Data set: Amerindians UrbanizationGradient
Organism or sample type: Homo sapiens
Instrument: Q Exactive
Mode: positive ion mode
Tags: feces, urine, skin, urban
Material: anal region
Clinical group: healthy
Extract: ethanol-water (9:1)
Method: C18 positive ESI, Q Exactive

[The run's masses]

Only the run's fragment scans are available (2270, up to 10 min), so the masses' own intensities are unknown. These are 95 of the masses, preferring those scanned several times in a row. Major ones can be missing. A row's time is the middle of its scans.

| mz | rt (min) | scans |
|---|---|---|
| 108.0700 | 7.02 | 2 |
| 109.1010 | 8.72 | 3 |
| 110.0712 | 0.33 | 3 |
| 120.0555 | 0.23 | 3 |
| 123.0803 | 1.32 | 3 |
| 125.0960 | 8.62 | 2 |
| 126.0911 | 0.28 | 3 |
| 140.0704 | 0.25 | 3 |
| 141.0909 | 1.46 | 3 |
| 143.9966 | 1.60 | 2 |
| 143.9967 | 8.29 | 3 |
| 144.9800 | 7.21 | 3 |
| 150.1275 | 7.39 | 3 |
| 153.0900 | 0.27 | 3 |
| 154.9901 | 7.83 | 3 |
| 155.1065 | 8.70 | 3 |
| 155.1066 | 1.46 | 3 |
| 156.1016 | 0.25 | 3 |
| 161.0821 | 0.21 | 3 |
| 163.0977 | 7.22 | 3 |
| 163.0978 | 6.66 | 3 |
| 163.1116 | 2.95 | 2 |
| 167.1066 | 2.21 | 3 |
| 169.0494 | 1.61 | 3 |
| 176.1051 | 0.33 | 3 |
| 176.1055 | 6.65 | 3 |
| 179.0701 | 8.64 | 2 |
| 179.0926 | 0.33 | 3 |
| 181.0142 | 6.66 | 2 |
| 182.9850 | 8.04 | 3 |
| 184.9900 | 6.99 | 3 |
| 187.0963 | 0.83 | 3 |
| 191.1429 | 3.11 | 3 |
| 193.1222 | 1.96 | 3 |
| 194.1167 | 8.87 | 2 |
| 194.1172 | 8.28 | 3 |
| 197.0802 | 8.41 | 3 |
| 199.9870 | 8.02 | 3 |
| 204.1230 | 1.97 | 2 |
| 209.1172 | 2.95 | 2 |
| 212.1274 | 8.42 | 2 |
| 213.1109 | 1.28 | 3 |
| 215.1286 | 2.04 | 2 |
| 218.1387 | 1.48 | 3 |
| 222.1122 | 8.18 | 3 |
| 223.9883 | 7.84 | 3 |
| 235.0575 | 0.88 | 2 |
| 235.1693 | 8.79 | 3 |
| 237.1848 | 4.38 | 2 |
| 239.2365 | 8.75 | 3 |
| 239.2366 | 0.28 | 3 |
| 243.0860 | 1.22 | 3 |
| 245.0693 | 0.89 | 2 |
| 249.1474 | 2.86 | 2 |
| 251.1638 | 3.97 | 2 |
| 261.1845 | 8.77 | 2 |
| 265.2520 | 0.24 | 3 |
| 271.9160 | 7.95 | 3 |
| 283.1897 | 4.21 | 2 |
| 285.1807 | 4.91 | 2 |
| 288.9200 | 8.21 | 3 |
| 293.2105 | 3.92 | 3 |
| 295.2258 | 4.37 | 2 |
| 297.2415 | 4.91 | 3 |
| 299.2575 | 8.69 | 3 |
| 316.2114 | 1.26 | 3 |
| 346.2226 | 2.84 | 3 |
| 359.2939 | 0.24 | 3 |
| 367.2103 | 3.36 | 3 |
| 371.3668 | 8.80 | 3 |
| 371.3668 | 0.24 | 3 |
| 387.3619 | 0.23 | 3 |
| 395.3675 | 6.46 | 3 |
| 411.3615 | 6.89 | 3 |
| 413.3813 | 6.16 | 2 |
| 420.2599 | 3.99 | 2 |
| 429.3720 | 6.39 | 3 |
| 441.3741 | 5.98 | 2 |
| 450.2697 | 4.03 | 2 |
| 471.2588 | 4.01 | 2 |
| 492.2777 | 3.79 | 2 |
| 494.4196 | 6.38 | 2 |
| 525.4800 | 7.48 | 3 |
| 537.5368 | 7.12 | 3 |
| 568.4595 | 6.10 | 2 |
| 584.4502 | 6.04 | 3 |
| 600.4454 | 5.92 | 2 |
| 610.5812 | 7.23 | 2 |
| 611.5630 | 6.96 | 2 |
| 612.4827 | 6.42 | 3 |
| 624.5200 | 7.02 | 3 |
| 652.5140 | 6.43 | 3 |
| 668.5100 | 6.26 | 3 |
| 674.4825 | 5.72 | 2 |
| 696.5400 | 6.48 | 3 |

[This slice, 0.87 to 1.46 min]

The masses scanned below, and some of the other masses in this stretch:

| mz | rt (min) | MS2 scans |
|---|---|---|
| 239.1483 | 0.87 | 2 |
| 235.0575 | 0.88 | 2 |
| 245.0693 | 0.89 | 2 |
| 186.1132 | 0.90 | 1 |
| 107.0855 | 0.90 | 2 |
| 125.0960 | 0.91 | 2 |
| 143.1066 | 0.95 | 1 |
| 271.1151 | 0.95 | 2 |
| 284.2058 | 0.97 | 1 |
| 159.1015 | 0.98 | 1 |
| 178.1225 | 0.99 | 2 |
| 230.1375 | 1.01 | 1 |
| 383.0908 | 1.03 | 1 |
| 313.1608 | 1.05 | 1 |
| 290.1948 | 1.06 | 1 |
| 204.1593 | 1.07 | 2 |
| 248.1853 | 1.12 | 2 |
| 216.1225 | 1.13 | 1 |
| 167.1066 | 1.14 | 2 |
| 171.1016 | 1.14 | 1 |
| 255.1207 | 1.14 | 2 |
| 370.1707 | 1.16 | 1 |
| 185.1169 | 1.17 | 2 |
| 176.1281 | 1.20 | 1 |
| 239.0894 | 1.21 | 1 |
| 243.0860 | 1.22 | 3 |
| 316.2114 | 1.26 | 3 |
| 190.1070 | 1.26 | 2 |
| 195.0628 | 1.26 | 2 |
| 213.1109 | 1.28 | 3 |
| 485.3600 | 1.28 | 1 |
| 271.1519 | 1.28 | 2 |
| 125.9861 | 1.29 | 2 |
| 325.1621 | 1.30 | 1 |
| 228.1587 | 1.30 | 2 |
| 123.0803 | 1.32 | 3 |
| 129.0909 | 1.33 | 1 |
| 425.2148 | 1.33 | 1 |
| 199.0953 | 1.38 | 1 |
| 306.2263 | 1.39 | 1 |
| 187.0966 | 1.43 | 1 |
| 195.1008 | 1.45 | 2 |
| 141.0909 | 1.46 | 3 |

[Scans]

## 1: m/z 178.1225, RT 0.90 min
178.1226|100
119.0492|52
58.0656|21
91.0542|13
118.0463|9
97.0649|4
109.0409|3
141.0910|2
Composition C11H16NO+; not identified further. Estimated probability 1.00.
Possible structures for C11H16NO [M]+ (probability):
- (3-formylphenyl)methyl-trimethylazanium, C[N+](C)(C)Cc1cccc(C=O)c1, p=0.30
- (2-formylphenyl)methyl-trimethylazanium, C[N+](C)(C)Cc1ccccc1C=O, p=0.27
- trimethyl(phenacyl)azanium, C[N+](C)(C)CC(=O)c1ccccc1, p=0.16
- (4-formylphenyl)methyl-trimethylazanium, C[N+](C)(C)Cc1ccc(C=O)cc1, p=0.04
- not listed, p=0.23
Peak assignments:
- 178.1226 C11H16NO+ (precursor)
- 119.0492 C8H7O+ loss of C3H9N
- 97.0649 C6H9O+ loss of C5H7N
- 91.0542 C7H7+ loss of C4H9NO
- 58.0656 C3H8N+

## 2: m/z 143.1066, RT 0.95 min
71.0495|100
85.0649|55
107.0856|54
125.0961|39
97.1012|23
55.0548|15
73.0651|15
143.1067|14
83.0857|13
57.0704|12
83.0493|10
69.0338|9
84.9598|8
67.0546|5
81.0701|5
Composition C8H15O2+; not identified further. Estimated probability 1.00.
Peak assignments:
- 143.1067 C8H15O2+ (precursor)
- 107.0856 C8H11+ loss of 2 H2O
- 97.1012 C7H13+ loss of CH2O2
- 85.0649 C5H9O+ loss of C3H6O
- 83.0857 C6H11+ loss of C2H4O2
- 83.0493 C5H7O+ loss of C3H8O
- 81.0701 C6H9+ loss of C2H6O2
- 73.0651 C4H9O+ loss of C4H6O
- 71.0495 C4H7O+ loss of C4H8O
- 69.0338 C4H5O+ loss of C4H10O
- 67.0546 C5H7+ loss of C3H8O2
- 57.0704 C4H9+ loss of C4H6O2
- 55.0548 C4H7+ loss of C4H8O2

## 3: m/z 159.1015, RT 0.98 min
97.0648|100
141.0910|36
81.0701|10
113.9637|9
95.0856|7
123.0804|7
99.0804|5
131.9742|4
Ion C8H15O3+, likely [M+H]+ of C8H14O3; structure open. Estimated probability 0.96.
Peak assignments:
- 141.0910 C8H13O2+ loss of H2O
- 99.0804 C6H11O+ loss of C2H4O2
- 97.0648 C6H9O+ loss of C2H6O2
- 95.0856 C7H11+ loss of CH2O2 + H2O
- 81.0701 C6H9+ loss of C2H6O3

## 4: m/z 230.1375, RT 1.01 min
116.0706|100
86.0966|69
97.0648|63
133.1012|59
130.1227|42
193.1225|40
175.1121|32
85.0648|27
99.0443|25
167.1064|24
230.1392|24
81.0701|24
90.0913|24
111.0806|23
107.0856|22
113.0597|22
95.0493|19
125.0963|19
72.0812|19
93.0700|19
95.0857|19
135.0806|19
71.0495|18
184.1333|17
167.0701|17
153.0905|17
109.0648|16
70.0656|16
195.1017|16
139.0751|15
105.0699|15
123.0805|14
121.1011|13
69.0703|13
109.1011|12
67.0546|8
Composition C11H20NO4+; not identified further. Estimated probability 1.00.
Peak assignments:
- 230.1392 C11H20NO4+ (precursor)
- 195.1017 C11H15O3+ loss of H2O + NH3
- 184.1333 C10H18NO2+ loss of CH2O2
- 167.1064 C10H15O2+ loss of CH5NO2
- 167.0701 C9H11O3+
- 153.0905 C9H13O2+ loss of C2H7NO2
- 139.0751 C8H11O2+ loss of C3H9NO2
- 113.0597 C6H9O2+
- 111.0806 C7H11O+
- 109.1011 C8H13+
- 109.0648 C7H9O+
- 107.0856 C8H11+
- 105.0699 C8H9+
- 99.0443 C5H7O2+
- 97.0648 C6H9O+
- 95.0857 C7H11+
- 95.0493 C6H7O+
- 93.0700 C7H9+
- 85.0648 C5H9O+
- 81.0701 C6H9+
- 71.0495 C4H7O+
- 69.0703 C5H9+
- 67.0546 C5H7+

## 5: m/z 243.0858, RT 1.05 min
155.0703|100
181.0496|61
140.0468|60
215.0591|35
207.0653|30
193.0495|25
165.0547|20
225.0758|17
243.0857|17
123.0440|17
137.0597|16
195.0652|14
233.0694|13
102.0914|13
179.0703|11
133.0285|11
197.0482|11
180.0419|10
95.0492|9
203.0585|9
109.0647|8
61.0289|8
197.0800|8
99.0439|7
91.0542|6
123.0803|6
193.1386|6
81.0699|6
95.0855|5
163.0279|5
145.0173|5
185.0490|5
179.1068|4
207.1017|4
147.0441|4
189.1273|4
Ion C11H15O6+, likely [M+H]+ of C11H14O6; structure open. Estimated probability 0.98.
Possible structures for C11H14O6 [M+H]+ (probability):
- 2,3-dihydroxy-1-(4-hydroxy-3,5-dimethoxyphenyl)propan-1-one, COc1cc(C(=O)C(O)CO)cc(OC)c1O, p=0.48
- methyl 2-hydroxy-2-(4-hydroxy-3,5-dimethoxyphenyl)acetate, COC(=O)C(O)c1cc(OC)c(O)c(OC)c1, p=0.04
- not listed, p=0.48
Peak assignments:
- 243.0857 C11H15O6+ (precursor)
- 225.0758 C11H13O5+ loss of H2O
- 207.0653 C11H11O4+ loss of 2 H2O
- 197.0800 C10H13O4+ loss of CH2O2
- 195.0652 C10H11O4+ loss of CH4O2
- 193.0495 C10H9O4+
- 181.0496 C9H9O4+ loss of C2H6O2
- 180.0419 C9H8O4+•
- 179.0703 C10H11O3+ loss of CH2O2 + H2O
- 165.0547 C9H9O3+ loss of C2H6O3
- 155.0703 C8H11O3+ loss of C3H4O3
- 147.0441 C9H7O2+
- 140.0468 C7H8O3+•
- 137.0597 C8H9O2+
- 133.0285 C8H5O2+
- 123.0440 C7H7O2+
- 109.0647 C7H9O+
- 99.0439 C5H7O2+
- 95.0855 C7H11+
- 95.0492 C6H7O+
- 91.0542 C7H7+
- 81.0699 C6H9+
- 61.0289 C2H5O2+

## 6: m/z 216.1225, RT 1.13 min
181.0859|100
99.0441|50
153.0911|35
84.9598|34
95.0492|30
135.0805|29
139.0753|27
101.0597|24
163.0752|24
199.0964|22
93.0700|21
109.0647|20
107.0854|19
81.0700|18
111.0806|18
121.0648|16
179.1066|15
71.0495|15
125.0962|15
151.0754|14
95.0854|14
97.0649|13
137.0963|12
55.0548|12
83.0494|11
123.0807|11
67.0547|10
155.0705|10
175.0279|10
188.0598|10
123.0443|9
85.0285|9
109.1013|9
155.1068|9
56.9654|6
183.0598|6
Composition C10H18NO4+; not identified further. Estimated probability 1.00.
Peak assignments:
- 199.0964 C10H15O4+ loss of NH3
- 181.0859 C10H13O3+ loss of H2O + NH3
- 163.0752 C10H11O2+ loss of 2 H2O + NH3
- 155.1068 C9H15O2+ loss of CH3NO2
- 155.0705 C8H11O3+ loss of C2H7NO
- 153.0911 C9H13O2+ loss of CH5NO2
- 151.0754 C9H11O2+
- 139.0753 C8H11O2+ loss of C2H7NO2
- 137.0963 C9H13O+ loss of CH5NO3
- 123.0443 C7H7O2+
- 121.0648 C8H9O+
- 111.0806 C7H11O+
- 109.1013 C8H13+
- 109.0647 C7H9O+
- 107.0854 C8H11+
- 101.0597 C5H9O2+
- 99.0441 C5H7O2+
- 97.0649 C6H9O+
- 95.0854 C7H11+
- 95.0492 C6H7O+
- 93.0700 C7H9+
- 85.0285 C4H5O2+
- 83.0494 C5H7O+
- 81.0700 C6H9+
- 71.0495 C4H7O+
- 67.0547 C5H7+
- 55.0548 C4H7+

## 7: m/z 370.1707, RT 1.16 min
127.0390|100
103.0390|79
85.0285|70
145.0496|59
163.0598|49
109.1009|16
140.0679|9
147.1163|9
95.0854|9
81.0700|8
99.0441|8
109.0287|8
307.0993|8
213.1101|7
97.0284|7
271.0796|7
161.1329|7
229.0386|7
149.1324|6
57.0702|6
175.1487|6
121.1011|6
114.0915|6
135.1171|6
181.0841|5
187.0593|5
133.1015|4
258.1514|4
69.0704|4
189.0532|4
Ion C14H28NO10+, likely [M+NH4]+ of C14H24O10; structure open. Estimated probability 0.97. Class: Saccharolipids.
Possible structures for C14H24O10 [M+NH4]+ (probability):
- CCOC1OC(COC(=O)CC(C)(O)CC(=O)O)C(O)C(O)C1O, p=0.23
- CCOC1OC(CO)C(OC(=O)CC(C)(O)CC(=O)O)C(O)C1O, p=0.07
- not listed, p=0.70
Peak assignments:
- 187.0593 C8H11O5+
- 175.1487 C13H19+
- 163.0598 C6H11O5+
- 161.1329 C12H17+
- 149.1324 C11H17+
- 147.1163 C11H15+
- 145.0496 C6H9O4+
- 135.1171 C10H15+
- 127.0390 C6H7O3+
- 109.1009 C8H13+
- 109.0287 C6H5O2+
- 103.0390 C4H7O3+
- 99.0441 C5H7O2+
- 97.0284 C5H5O2+
- 95.0854 C7H11+
- 85.0285 C4H5O2+
- 81.0700 C6H9+
- 69.0704 C5H9+
- 57.0702 C4H9+

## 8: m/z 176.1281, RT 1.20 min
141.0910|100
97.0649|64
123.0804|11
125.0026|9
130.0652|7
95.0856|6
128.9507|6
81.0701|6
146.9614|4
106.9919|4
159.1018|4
Ion C8H18NO3+, likely [M+NH4]+ of C8H14O3; structure open. Estimated probability 0.97.
Possible structures for C8H14O3 [M+NH4]+ (probability):
- 5-ethyl-5-[(1R)-1-hydroxyethyl]oxolan-2-one, CCC1(C(C)O)CCC(=O)O1, p=0.05
- 4-ethyl-5-oxohexanoic acid, CCC(CCC(=O)O)C(C)=O, p=0.05
- 6-(1-hydroxyethyl)-5-methyloxan-2-one, CC(O)C1OC(=O)CCC1C, p=0.04
- not listed, p=0.86
Peak assignments:
- 159.1018 C8H15O3+ loss of NH3
- 141.0910 C8H13O2+ loss of H2O + NH3
- 97.0649 C6H9O+
- 95.0856 C7H11+
- 81.0701 C6H9+

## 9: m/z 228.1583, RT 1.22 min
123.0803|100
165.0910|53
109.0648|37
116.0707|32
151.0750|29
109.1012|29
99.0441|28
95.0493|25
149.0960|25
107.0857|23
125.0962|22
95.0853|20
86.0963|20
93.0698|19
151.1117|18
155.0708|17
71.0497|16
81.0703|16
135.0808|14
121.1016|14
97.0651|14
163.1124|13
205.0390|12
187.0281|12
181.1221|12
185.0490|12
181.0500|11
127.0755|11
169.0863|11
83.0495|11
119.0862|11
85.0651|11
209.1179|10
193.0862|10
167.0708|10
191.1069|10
Composition C12H22NO3+; not identified further. Estimated probability 1.00.
Peak assignments:
- 181.1221 C11H17O2+ loss of CH5NO
- 169.0863 C9H13O3+ loss of C3H9N
- 165.0910 C10H13O2+
- 163.1124 C11H15O+
- 155.0708 C8H11O3+ loss of C4H11N
- 151.1117 C10H15O+ loss of C2H7NO2
- 151.0750 C9H11O2+
- 149.0960 C10H13O+
- 127.0755 C7H11O2+
- 119.0862 C9H11+
- 109.1012 C8H13+
- 109.0648 C7H9O+
- 107.0857 C8H11+
- 99.0441 C5H7O2+
- 97.0651 C6H9O+
- 95.0853 C7H11+
- 95.0493 C6H7O+
- 93.0698 C7H9+
- 85.0651 C5H9O+
- 83.0495 C5H7O+
- 81.0703 C6H9+
- 71.0497 C4H7O+

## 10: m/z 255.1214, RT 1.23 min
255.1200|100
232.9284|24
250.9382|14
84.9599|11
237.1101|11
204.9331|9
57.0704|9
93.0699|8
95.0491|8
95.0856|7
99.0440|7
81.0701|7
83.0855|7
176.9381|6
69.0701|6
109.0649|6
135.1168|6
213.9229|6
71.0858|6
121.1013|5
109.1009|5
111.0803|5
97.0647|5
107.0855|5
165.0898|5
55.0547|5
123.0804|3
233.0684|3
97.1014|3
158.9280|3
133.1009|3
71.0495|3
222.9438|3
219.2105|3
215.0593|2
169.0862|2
Tentative composition C11H20NaO5+. This scan alone may not settle the call. Estimated probability 0.72.
Peak assignments:
- 255.1200 C11H20NaO5+ (precursor)
- 237.1101 C11H18NaO4+ loss of H2O
- 169.0862 C9H13O3+
- 135.1168 C10H15+
- 111.0803 C7H11O+
- 109.1009 C8H13+
- 109.0649 C7H9O+
- 107.0855 C8H11+
- 99.0440 C5H7O2+
- 97.1014 C7H13+
- 97.0647 C6H9O+
- 95.0856 C7H11+
- 95.0491 C6H7O+
- 93.0699 C7H9+
- 83.0855 C6H11+
- 81.0701 C6H9+
- 71.0858 C5H11+
- 71.0495 C4H7O+
- 69.0701 C5H9+
- 57.0704 C4H9+
- 55.0547 C4H7+

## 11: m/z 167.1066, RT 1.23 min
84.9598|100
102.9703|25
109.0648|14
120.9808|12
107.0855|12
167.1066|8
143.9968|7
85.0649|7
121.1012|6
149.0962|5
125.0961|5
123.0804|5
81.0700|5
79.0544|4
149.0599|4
Ion C10H15O2+, likely [M+H]+ of C10H14O2; structure open. Much of the strong signal is not assigned to this ion.

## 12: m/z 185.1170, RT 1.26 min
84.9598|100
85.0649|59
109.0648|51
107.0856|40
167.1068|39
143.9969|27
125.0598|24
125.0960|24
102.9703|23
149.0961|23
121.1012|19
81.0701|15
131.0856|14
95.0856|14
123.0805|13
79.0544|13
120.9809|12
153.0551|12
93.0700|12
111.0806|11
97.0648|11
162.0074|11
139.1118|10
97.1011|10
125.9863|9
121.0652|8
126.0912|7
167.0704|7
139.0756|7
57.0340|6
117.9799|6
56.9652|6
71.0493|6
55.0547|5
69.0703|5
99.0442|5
Ion C10H17O3+, likely [M+H]+ of C10H16O3; structure open. Estimated probability 0.85.
Peak assignments:
- 167.1068 C10H15O2+ loss of H2O
- 149.0961 C10H13O+ loss of 2 H2O
- 139.1118 C9H15O+ loss of CH2O2
- 139.0756 C8H11O2+ loss of C2H6O
- 131.0856 C10H11+ loss of 3 H2O
- 125.0598 C7H9O2+ loss of C3H8O
- 121.0652 C8H9O+
- 111.0806 C7H11O+ loss of C3H6O2
- 109.0648 C7H9O+ loss of C3H8O2
- 107.0856 C8H11+ loss of C2H6O3
- 99.0442 C5H7O2+ loss of C5H10O
- 97.1011 C7H13+ loss of C3H4O3
- 97.0648 C6H9O+ loss of C4H8O2
- 95.0856 C7H11+ loss of C3H6O3
- 93.0700 C7H9+ loss of C3H8O3
- 85.0649 C5H9O+
- 81.0701 C6H9+
- 79.0544 C6H7+
- 71.0493 C4H7O+
- 69.0703 C5H9+
- 57.0340 C3H5O+
- 55.0547 C4H7+

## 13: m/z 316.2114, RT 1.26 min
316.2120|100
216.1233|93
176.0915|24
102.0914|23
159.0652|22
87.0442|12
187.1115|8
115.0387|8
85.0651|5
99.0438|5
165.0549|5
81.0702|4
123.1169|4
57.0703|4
Tentatively COC(=O)CCC(=O)OCCN1C(C)(C)CC(O)CC1(C)C (C16H29NO5, [M+H]+). Estimated probability 0.62.
Possible structures for C16H29NO5 [M+H]+ (probability):
- COC(=O)CCC(=O)OCCN1C(C)(C)CC(O)CC1(C)C, p=0.62
- C=C(CC(=O)OC)OOCCN1C(C)(C)CC(O)CC1(C)C, p=0.06
- COC(=O)CCC(=O)OCCN1C(C)(C)CCC(O)C1(C)C, p=0.03
- not listed, p=0.29
Peak assignments:
- 316.2120 C16H30NO5+ (precursor)
- 216.1233 C10H18NO4+
- 187.1115 C13H15O+
- 176.0915 C7H14NO4+
- 165.0549 C9H9O3+
- 159.0652 C7H11O4+
- 123.1169 C9H15+
- 115.0387 C5H7O3+
- 102.0914 C5H12NO+
- 99.0438 C5H7O2+
- 87.0442 C4H7O2+
- 85.0651 C5H9O+
- 81.0702 C6H9+
- 57.0703 C4H9+

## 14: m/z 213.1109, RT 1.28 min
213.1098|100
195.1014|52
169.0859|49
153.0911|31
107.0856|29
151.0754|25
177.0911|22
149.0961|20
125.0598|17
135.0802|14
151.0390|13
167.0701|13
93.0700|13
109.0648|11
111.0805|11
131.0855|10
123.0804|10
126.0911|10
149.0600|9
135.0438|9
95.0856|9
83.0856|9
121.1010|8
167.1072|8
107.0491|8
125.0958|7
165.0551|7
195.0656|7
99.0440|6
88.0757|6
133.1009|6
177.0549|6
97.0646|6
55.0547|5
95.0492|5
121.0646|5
Losses from the precursor: H2O to 195.1014, 2 H2O to 177.0911, C2H4O2 to 153.0911, CH2O2 + H2O to 149.0961. Small ions: 125.0598 C7H9O2+, 111.0805 C7H11O+, 107.0856 C8H11+, 95.0856 C7H11+, 95.0492 C6H7O+, 93.0700 C7H9+, 88.0757 C4H10NO+, 83.0856 C6H11+, 55.0547 C4H7+.

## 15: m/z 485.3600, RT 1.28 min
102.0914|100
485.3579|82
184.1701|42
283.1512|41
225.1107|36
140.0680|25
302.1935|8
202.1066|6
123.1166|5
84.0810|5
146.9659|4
[M+H]+ of C26H48N2O6; a weak lead is CC1(C)CC(OC(=O)CCC(=O)OC2CC(C)(C)N(CCO)C(C)(C)C2)CC(C)(C)N1CCO or something close to it. Estimated probability 0.52.
Possible structures for C26H48N2O6 [M+H]+ (probability):
- CC1(C)CC(OC(=O)CCC(=O)OC2CC(C)(C)N(CCO)C(C)(C)C2)CC(C)(C)N1CCO, p=0.39
- CCON1C(C)(C)CC(OC(=O)CCC(=O)OC2CC(C)(C)N(OCC)C(C)(C)C2)CC1(C)C, p=0.06
- not listed, p=0.55
Peak assignments:
- 485.3579 C26H49N2O6+ (precursor)
- 202.1066 C9H16NO4+
- 184.1701 C11H22NO+
- 123.1166 C9H15+
- 102.0914 C5H12NO+
- 84.0810 C5H10N+

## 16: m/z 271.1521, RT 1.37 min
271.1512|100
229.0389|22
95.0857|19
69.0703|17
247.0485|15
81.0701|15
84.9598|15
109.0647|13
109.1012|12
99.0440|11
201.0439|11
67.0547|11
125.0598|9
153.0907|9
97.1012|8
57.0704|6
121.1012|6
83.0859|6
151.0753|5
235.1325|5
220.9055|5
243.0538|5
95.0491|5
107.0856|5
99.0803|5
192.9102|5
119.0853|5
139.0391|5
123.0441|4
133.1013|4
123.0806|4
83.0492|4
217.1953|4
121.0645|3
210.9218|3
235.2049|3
Tentative composition C12H24NaO5+. Estimated probability 0.66.
Peak assignments:
- 271.1512 C12H24NaO5+ (precursor)
- 153.0907 C9H13O2+
- 151.0753 C9H11O2+
- 125.0598 C7H9O2+
- 123.0441 C7H7O2+
- 121.0645 C8H9O+
- 119.0853 C9H11+
- 109.1012 C8H13+
- 109.0647 C7H9O+
- 107.0856 C8H11+
- 99.0803 C6H11O+
- 99.0440 C5H7O2+
- 97.1012 C7H13+
- 95.0857 C7H11+
- 95.0491 C6H7O+
- 83.0859 C6H11+
- 83.0492 C5H7O+
- 81.0701 C6H9+
- 69.0703 C5H9+
- 67.0547 C5H7+
- 57.0704 C4H9+

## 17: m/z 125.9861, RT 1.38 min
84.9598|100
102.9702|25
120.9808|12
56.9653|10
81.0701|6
Reads as calcium adduct ion (CaC3H4NO2+). Estimated probability 0.65.

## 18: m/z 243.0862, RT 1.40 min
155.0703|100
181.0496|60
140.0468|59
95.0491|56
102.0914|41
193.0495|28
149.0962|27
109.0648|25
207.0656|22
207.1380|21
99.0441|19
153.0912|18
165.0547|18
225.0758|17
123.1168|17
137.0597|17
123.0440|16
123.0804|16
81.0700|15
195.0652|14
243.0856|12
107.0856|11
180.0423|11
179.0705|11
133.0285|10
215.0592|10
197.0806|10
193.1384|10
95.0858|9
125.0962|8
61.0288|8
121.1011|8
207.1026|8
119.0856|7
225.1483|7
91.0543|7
Tentatively 2,3-dihydroxy-1-(4-hydroxy-3,5-dimethoxyphenyl)propan-1-one, COc1cc(C(=O)C(O)CO)cc(OC)c1O (C11H14O6, [M+H]+). Estimated probability 0.60.
Possible structures for C11H14O6 [M+H]+ (probability):
- 2,3-dihydroxy-1-(4-hydroxy-3,5-dimethoxyphenyl)propan-1-one, COc1cc(C(=O)C(O)CO)cc(OC)c1O, p=0.60
- methyl 2-hydroxy-2-(4-hydroxy-3,5-dimethoxyphenyl)acetate, COC(=O)C(O)c1cc(OC)c(O)c(OC)c1, p=0.03
- not listed, p=0.37
Peak assignments:
- 243.0856 C11H15O6+ (precursor)
- 225.0758 C11H13O5+ loss of H2O
- 207.0656 C11H11O4+ loss of 2 H2O
- 197.0806 C10H13O4+ loss of CH2O2
- 195.0652 C10H11O4+ loss of CH4O2
- 193.0495 C10H9O4+
- 181.0496 C9H9O4+ loss of C2H6O2
- 180.0423 C9H8O4+•
- 179.0705 C10H11O3+ loss of CH2O2 + H2O
- 165.0547 C9H9O3+ loss of C2H6O3
- 155.0703 C8H11O3+ loss of C3H4O3
- 153.0912 C9H13O2+ loss of C2H2O4
- 140.0468 C7H8O3+•
- 137.0597 C8H9O2+
- 133.0285 C8H5O2+
- 123.0440 C7H7O2+
- 119.0856 C9H11+
- 109.0648 C7H9O+
- 107.0856 C8H11+
- 99.0441 C5H7O2+
- 95.0858 C7H11+
- 95.0491 C6H7O+
- 91.0543 C7H7+
- 81.0700 C6H9+
- 61.0288 C2H5O2+

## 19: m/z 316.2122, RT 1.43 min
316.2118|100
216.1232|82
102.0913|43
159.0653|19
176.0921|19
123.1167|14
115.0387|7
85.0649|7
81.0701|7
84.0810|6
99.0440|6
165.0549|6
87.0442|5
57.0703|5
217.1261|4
Tentatively COC(=O)CCC(=O)OCCN1C(C)(C)CC(O)CC1(C)C (C16H29NO5, [M+H]+). Estimated probability 0.63.
Possible structures for C16H29NO5 [M+H]+ (probability):
- COC(=O)CCC(=O)OCCN1C(C)(C)CC(O)CC1(C)C, p=0.63
- C=C(CC(=O)OC)OOCCN1C(C)(C)CC(O)CC1(C)C, p=0.06
- COC(=O)CCC(=O)OCCN1C(C)(C)CCC(O)C1(C)C, p=0.03
- not listed, p=0.28
Peak assignments:
- 316.2118 C16H30NO5+ (precursor)
- 216.1232 C10H18NO4+
- 176.0921 C7H14NO4+
- 165.0549 C9H9O3+
- 159.0653 C7H11O4+
- 123.1167 C9H15+
- 115.0387 C5H7O3+
- 102.0913 C5H12NO+
- 99.0440 C5H7O2+
- 87.0442 C4H7O2+
- 85.0649 C5H9O+
- 84.0810 C5H10N+
- 81.0701 C6H9+
- 57.0703 C4H9+

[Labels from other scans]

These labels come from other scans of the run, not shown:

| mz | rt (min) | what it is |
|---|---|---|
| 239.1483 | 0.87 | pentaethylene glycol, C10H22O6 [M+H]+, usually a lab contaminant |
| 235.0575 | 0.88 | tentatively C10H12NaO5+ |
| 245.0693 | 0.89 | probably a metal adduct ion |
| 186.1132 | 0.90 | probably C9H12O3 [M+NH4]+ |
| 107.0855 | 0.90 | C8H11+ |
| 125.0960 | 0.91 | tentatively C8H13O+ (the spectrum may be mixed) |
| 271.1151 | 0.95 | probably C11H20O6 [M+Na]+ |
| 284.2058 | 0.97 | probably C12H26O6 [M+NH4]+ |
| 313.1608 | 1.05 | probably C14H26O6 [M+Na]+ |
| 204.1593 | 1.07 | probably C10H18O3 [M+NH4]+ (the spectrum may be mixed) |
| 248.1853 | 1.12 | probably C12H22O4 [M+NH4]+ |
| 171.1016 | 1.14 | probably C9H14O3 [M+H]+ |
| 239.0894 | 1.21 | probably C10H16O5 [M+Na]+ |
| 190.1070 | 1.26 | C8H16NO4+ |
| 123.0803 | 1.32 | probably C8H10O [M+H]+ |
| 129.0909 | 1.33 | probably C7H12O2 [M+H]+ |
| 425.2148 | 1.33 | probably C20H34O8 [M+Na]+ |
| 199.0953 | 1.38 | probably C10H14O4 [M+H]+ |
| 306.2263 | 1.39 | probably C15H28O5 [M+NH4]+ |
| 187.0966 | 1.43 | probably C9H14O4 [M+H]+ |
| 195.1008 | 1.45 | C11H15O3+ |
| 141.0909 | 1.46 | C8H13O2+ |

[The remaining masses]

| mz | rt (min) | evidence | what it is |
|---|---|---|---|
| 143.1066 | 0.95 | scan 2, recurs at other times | C8H15O2+ (perhaps background, or a peak's tail) |
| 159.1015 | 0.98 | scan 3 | probably C8H14O3 [M+H]+ |
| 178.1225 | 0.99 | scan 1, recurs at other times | C11H16NO+ (perhaps background, or a peak's tail) |
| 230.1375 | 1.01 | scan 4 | C11H20NO4+ |
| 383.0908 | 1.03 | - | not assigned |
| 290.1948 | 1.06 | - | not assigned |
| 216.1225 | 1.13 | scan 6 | C10H18NO4+ |
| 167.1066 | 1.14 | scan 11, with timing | probably [M+H-H2O]+ of the molecule that gives 185.1169 (C10H16O3) |
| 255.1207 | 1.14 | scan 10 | tentatively C11H20NaO5+ |
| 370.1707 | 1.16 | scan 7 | probably C14H24O10 [M+NH4]+ |
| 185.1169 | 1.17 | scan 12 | probably C10H16O3 [M+H]+ |
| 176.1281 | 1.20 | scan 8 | probably C8H14O3 [M+NH4]+ |
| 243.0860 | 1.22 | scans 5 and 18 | tentatively 2,3-dihydroxy-1-(4-hydroxy-3,5-dimethoxyphenyl)propan-1-one, C11H14O6 [M+H]+ |
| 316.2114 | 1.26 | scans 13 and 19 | tentatively COC(=O)CCC(=O)OCCN1C(C)(C)CC(O)CC1(C)C, C16H29NO5 [M+H]+, usually a lab contaminant |
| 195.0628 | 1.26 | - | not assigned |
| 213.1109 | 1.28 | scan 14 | not assigned |
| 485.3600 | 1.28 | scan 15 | tentatively CC1(C)CC(OC(=O)CCC(=O)OC2CC(C)(C)N(CCO)C(C)(C)C2)CC(C)(C)N1CCO or an isomer, C26H48N2O6 [M+H]+, usually a lab contaminant |
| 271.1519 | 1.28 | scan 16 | tentatively C12H24NaO5+ |
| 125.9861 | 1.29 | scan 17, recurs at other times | probably a calcium adduct ion (perhaps background, or a peak's tail) |
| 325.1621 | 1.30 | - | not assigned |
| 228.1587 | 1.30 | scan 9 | C12H22NO3+ |

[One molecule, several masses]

- At 1.17 min, 2 masses probably come from one molecule, C10H16O3: 185.1169 [M+H]+ and 167.1066 [M+H-H2O]+.